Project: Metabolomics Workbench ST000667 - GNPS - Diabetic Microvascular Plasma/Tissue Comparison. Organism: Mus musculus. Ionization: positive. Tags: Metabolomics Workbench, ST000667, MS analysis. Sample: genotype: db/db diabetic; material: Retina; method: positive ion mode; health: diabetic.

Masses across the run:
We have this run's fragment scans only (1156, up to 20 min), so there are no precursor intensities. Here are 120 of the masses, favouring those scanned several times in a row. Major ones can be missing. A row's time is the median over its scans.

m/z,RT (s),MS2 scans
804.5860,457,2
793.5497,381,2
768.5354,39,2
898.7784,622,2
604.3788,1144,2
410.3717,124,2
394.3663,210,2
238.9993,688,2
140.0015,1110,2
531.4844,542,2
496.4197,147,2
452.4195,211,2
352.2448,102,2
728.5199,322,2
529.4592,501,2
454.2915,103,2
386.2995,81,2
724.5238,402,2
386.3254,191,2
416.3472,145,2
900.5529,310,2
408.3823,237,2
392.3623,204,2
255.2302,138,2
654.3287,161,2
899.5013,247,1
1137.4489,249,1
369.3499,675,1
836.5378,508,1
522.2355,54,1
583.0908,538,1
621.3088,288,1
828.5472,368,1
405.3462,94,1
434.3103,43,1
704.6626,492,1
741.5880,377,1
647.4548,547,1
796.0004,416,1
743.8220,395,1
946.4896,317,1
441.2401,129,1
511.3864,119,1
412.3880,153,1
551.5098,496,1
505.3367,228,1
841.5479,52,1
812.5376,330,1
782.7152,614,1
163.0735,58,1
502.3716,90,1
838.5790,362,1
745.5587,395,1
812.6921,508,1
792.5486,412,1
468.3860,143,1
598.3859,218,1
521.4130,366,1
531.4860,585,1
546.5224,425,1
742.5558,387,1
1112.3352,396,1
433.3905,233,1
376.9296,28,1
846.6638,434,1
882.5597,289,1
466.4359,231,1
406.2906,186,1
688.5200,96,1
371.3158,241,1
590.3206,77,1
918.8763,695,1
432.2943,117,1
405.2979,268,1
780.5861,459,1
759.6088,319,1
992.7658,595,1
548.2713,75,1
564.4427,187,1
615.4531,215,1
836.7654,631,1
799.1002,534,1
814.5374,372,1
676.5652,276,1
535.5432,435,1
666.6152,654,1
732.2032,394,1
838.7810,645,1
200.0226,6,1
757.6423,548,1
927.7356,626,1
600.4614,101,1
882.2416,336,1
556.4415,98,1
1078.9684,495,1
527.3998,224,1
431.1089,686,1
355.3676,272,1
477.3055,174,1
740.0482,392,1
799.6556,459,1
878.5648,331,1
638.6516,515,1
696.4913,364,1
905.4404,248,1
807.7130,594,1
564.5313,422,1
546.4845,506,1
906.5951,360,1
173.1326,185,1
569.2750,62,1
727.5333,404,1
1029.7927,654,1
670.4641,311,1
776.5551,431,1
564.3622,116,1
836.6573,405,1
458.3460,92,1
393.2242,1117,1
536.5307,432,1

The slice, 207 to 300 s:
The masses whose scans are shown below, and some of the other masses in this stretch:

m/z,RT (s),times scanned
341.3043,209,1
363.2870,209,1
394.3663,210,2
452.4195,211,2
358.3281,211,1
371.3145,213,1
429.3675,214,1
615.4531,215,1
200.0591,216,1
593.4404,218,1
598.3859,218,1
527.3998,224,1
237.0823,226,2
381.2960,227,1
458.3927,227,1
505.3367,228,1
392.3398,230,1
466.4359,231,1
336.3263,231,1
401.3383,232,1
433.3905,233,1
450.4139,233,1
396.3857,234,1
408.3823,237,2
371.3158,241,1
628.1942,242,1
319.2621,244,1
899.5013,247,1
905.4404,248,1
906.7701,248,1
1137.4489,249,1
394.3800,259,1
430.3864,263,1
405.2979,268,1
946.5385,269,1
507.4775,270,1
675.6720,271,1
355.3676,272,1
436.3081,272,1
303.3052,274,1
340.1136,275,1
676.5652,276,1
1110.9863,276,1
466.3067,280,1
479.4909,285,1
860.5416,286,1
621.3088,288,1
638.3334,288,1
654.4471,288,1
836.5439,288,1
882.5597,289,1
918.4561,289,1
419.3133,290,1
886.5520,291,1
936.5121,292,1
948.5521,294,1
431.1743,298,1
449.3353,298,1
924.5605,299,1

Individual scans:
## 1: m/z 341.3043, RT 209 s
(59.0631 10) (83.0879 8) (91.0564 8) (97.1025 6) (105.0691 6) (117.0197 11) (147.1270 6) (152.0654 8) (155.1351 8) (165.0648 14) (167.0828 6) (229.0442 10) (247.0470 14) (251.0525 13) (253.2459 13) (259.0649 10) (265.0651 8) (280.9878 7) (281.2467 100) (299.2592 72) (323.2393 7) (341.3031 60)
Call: Ion formula C21H41O3+; adduct and structure open. A better scan would help confirm this.
Assigned peaks:
- 105.0691 = C8H9+
- 281.2467 = C18H33O2+ loss of C3H8O
- 299.2592 = C18H35O3+ loss of C3H6
- 341.3031 = C21H41O3+ precursor

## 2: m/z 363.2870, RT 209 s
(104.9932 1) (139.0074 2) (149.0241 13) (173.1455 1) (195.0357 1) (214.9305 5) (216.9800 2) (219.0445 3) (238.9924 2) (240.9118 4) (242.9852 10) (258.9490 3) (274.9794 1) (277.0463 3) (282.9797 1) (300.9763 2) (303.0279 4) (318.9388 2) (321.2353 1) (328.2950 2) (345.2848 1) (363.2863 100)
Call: Tentative composition C21H40NaO3+. Another ion of the same compound would help confirm this.

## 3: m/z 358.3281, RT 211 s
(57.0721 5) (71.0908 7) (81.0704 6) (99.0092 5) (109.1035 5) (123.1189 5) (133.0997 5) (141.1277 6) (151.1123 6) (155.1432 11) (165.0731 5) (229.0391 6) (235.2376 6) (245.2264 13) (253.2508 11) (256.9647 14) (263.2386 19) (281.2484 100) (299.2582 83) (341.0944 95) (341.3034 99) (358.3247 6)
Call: Tentative composition C21H44NO3+.
Assigned peaks:
- 81.0704 = C6H9+
- 141.1277 = C9H17O+
- 151.1123 = C10H15O+
- 155.1432 = C10H19O+
- 245.2264 = C18H29+
- 253.2508 = C17H33O+
- 263.2386 = C18H31O+
- 281.2484 = C18H33O2+
- 299.2582 = C18H35O3+ loss of C3H9N
- 341.3034 = C21H41O3+ loss of NH3

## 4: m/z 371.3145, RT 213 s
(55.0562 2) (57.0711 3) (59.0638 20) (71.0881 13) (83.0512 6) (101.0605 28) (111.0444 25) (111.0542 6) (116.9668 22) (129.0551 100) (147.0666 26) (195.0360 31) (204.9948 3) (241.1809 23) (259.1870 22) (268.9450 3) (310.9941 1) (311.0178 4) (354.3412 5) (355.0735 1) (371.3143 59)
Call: C22H43O4+; most likely C22H42O4 as [M+H]+. No structure assigned. Likely class: Fatty Acyls.
Assigned peaks:
- 101.0605 = C5H9O2+
- 111.0444 = C6H7O2+
- 129.0551 = C6H9O3+
- 241.1809 = C14H25O3+
- 371.3143 = C22H43O4+ precursor

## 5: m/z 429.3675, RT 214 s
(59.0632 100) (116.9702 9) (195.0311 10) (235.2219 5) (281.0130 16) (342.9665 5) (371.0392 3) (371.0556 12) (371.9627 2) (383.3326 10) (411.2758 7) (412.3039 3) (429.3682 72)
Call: Ion formula C24H49N2O4+; adduct and structure open. Another ion of the same compound would help confirm this.

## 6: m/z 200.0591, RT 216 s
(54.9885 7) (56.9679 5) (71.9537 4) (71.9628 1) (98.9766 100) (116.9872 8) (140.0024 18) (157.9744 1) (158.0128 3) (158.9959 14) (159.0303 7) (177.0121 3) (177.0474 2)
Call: Likely calcium adduct ion: CaC7H14NO3+.

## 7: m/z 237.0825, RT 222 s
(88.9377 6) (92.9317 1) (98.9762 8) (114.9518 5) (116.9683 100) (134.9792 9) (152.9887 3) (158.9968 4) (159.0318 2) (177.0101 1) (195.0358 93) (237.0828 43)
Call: Reads as inorganic or metal-containing ion.

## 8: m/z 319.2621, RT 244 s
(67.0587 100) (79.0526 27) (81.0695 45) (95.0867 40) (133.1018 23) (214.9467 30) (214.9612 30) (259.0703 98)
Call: Fragments with one fitting formula: 133.1018 C10H13+, 95.0867 C7H11+, 81.0695 C6H9+. Formula: undetermined. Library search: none.

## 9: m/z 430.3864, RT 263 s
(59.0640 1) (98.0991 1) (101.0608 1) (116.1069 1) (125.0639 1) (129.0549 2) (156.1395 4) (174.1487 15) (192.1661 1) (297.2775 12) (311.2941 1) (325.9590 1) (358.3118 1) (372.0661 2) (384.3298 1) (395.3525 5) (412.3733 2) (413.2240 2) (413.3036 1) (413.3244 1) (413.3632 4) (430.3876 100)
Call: C25H52NO4+; most likely C25H51NO4 as [M+H]+. No structure assigned. Likely class: Fatty Acyls.
Assigned peaks:
- 101.0608 = C5H9O2+
- 116.1069 = C6H14NO+
- 129.0549 = C6H9O3+
- 156.1395 = C9H18NO+
- 174.1487 = C9H20NO2+
- 297.2775 = C19H37O2+
- 311.2941 = C20H39O2+
- 395.3525 = C25H47O3+ loss of H2O + NH3
- 413.3632 = C25H49O4+ loss of NH3
- 430.3876 = C25H52NO4+ precursor
Ranked candidates for C25H51NO4 [M+H]+:
- 0.17 CCCCCCCCCCCCCCCC(=O)OC(C)CN(CC(C)O)CC(C)O (in silico)
- 0.83 none of these

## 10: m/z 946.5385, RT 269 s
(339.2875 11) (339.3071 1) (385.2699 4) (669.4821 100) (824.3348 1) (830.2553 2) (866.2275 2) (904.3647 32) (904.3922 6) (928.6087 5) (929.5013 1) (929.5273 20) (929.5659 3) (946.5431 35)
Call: Lipid: PI 42:11 (C51H77O13P, [M+NH4]+).
Assigned peaks:
- 339.2875 = C21H39O3+
- 385.2699 = C18H42O6P+
- 946.5431 = C51H81NO13P+ precursor

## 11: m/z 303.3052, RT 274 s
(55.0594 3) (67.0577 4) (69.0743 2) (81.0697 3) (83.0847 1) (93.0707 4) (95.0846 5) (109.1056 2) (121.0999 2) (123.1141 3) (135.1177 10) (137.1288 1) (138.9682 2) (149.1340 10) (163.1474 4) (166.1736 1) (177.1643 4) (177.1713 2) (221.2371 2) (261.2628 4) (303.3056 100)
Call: Tentative composition C22H39+. May be an in-source fragment.

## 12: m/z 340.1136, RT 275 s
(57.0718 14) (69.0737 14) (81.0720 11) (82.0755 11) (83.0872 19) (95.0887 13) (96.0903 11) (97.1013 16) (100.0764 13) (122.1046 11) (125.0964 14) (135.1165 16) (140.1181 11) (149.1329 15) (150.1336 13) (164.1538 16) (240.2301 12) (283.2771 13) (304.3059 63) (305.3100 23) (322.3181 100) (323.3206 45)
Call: Fragments with one fitting formula: 149.1329 C11H17+, 135.1165 C10H15+, 100.0764 C5H10NO+, 97.1013 C7H13+. Formula: undetermined. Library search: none.

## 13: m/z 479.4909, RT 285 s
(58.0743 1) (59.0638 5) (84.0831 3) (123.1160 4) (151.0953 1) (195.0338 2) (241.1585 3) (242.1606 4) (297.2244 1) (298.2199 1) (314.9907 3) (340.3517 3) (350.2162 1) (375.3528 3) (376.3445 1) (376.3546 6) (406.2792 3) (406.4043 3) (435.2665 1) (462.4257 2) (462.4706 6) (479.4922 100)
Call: Tentative composition C31H63N2O+.

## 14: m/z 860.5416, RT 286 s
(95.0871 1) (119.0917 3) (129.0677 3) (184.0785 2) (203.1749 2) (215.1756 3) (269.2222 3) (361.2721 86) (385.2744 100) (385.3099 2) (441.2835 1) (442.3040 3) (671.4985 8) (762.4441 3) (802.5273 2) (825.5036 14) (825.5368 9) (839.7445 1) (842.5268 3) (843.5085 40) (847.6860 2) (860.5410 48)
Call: Tentative composition C48H79NO10P+.
Assigned peaks:
- 361.2721 = C23H37O3+
- 385.2744 = C25H37O3+
- 825.5036 = C48H74O9P+ loss of H2O + NH3
- 860.5410 = C48H79NO10P+ precursor

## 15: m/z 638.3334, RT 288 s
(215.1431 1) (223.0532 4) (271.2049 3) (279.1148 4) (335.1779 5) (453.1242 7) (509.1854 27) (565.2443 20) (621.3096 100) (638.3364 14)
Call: Tentative composition C33H54NO7P2+.
Assigned peaks:
- 453.1242 = C21H27O7P2+
- 509.1854 = C25H35O7P2+
- 565.2443 = C29H43O7P2+ loss of C4H11N
- 621.3096 = C33H51O7P2+ loss of NH3
- 638.3364 = C33H54NO7P2+ precursor
Ranked candidates for C33H50O7P2 [M+NH4]+:
- 0.39 CC(C)(C)c1ccc(OP2OCC3(CO2)COP(=O)(Oc2ccc(C(C)(C)C)cc2C(C)(C)C)OC3)c(C(C)(C)C)c1
- 0.61 none of these

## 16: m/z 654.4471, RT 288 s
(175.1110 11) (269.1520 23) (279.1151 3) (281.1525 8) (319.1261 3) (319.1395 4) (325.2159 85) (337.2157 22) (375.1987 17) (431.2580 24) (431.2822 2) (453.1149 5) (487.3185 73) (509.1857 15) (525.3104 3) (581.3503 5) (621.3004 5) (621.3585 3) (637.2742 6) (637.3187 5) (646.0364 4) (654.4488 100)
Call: C43H60NO4+; most likely C43H56O4 as [M+NH4]+. No structure assigned. Likely class: Benzene and substituted derivatives.
Assigned peaks:
- 175.1110 = C12H15O+
- 269.1520 = C18H21O2+
- 281.1525 = C19H21O2+
- 325.2159 = C22H29O2+
- 337.2157 = C23H29O2+
- 431.2580 = C29H35O3+
- 487.3185 = C33H43O3+
- 654.4488 = C43H60NO4+ precursor
Ranked candidates for C43H56O4 [M+NH4]+:
- 0.28 CC(C)(C)c1ccc(O)c(Cc2cc(C(C)(C)C)cc(Cc3cc(C(C)(C)C)cc(Cc4cc(C(C)(C)C)ccc4O)c3O)c2O)c1
- 0.06 CC(C)(C)c1cc(Cc2ccc(O)c(C(C)(C)C)c2)c(O)c(Cc2cc(C(C)(C)C)cc(Cc3ccc(O)c(C(C)(C)C)c3)c2O)c1
- 0.04 CC(C)(C)c1cc(C(c2ccc(O)c(C(C)(C)C)c2)C(C)(c2ccc(O)c(C(C)(C)C)c2)c2ccc(O)c(C(C)(C)C)c2)ccc1O
- 0.62 none of these

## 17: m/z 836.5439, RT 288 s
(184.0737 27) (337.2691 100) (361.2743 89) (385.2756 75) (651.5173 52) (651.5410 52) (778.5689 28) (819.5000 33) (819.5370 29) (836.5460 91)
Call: Tentative composition C46H79NO10P+. Likely class: Glycerophospholipids.
Assigned peaks:
- 184.0737 = C5H15NO4P+
- 361.2743 = C23H37O3+
- 385.2756 = C25H37O3+
- 651.5173 = C39H71O7+
- 819.5370 = C46H78NO9P+•
- 836.5460 = C46H79NO10P+ precursor

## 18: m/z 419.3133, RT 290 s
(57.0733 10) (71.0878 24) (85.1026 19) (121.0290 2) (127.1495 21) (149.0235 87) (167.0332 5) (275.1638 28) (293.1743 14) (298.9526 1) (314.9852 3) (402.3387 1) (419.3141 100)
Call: [M+H]+ of C26H42O4; probably Diisononyl phthalate, CC(C)CCCCCCOC(=O)c1ccccc1C(=O)OCCCCCCC(C)C or a near isomer. Likely class: Benzene and substituted derivatives.
Assigned peaks:
- 149.0235 = C8H5O3+
- 167.0332 = C8H7O4+
- 275.1638 = C17H23O3+
- 293.1743 = C17H25O4+
- 419.3141 = C26H43O4+ precursor

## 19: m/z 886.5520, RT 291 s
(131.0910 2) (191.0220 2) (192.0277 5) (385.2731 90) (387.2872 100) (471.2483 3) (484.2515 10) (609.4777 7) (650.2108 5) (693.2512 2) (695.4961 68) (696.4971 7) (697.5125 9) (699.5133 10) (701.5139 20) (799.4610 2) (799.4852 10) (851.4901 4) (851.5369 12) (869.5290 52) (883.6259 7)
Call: C50H81NO10P+; most likely C50H77O10P as [M+NH4]+. No structure assigned. Likely class: Glycerophospholipids.
Assigned peaks:
- 192.0277 = C2H11NO7P+
- 387.2872 = C25H39O3+
- 799.4852 = C46H72O9P+ loss of C4H9NO
- 869.5290 = C50H78O10P+ loss of NH3

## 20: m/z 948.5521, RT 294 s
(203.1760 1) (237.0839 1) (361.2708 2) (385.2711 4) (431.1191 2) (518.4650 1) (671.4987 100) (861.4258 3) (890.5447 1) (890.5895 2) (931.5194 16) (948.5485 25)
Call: [M+NH4]+ of PI 42:10, C51H79O13P (rule-based lipid annotation).

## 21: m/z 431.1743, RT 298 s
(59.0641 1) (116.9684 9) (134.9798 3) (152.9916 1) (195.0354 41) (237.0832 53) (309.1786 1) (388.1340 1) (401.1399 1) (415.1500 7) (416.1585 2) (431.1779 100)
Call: Tentative composition C26H27N2O2S+.
Assigned peaks:
- 195.0354 = C9H9NO2S+•
- 237.0832 = C12H15NO2S+•
- 415.1500 = C25H23N2O2S+ loss of CH4
- 431.1779 = C26H27N2O2S+ precursor
Ranked candidates for C26H26N2O2S [M+H]+:
- 0.46 CC(C)(C)c1ccc2oc(-c3ccc(-c4nc5cc(C(C)(C)C)ccc5o4)s3)nc2c1
- 0.08 CC1(C)CCN2CCC(C)(C)c3c2c1cc1cc(-c2nc4ccccc4s2)c(=O)oc31
- 0.46 none of these

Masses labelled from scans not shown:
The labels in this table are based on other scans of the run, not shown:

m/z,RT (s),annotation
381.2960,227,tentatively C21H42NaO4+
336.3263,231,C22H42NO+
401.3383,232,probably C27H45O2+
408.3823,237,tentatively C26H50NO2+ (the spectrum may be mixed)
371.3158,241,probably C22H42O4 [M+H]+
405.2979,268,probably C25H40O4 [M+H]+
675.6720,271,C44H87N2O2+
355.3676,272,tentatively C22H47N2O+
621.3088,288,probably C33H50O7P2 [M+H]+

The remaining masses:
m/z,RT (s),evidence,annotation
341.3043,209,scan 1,probably C21H41O3+
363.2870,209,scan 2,tentatively C21H40NaO3+
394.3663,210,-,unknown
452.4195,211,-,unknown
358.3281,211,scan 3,tentatively C21H44NO3+
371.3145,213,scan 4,probably C22H42O4 [M+H]+
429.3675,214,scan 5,probably C24H49N2O4+
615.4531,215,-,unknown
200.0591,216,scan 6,probably a calcium adduct ion
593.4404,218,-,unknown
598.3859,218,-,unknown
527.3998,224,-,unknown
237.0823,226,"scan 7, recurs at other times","probably an inorganic or metal-containing ion (perhaps background, or a peak's tail)"
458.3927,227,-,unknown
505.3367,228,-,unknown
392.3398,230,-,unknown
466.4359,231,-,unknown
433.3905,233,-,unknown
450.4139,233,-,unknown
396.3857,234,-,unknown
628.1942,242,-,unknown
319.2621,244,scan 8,unknown
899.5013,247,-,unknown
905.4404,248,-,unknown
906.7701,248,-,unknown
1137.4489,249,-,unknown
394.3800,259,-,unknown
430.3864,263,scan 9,probably C25H51NO4 [M+H]+
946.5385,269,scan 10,"PI 42:11, C51H77O13P [M+NH4]+"
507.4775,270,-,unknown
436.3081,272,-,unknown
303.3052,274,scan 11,tentatively C22H39+
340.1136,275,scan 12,unknown
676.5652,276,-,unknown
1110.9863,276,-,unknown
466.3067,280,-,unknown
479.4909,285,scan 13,tentatively C31H63N2O+
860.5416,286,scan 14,tentatively C48H79NO10P+
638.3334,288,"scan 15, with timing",probably [M+NH4]+ of the molecule that gives 621.3088 (C33H50O7P2)
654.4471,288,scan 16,probably C43H56O4 [M+NH4]+
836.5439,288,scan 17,tentatively C46H79NO10P+
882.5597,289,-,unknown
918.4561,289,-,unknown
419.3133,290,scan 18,"likely Diisononyl phthalate or an isomer, C26H42O4 [M+H]+, usually a lab contaminant"
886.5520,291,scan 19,probably C50H77O10P [M+NH4]+
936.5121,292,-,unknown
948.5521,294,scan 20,"PI 42:10, C51H79O13P [M+NH4]+"
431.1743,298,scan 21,tentatively C26H27N2O2S+
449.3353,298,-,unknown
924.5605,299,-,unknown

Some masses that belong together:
- At 288 s, 2 masses probably come from one molecule, C33H50O7P2: 621.3088 [M+H]+ and 638.3334 [M+NH4]+.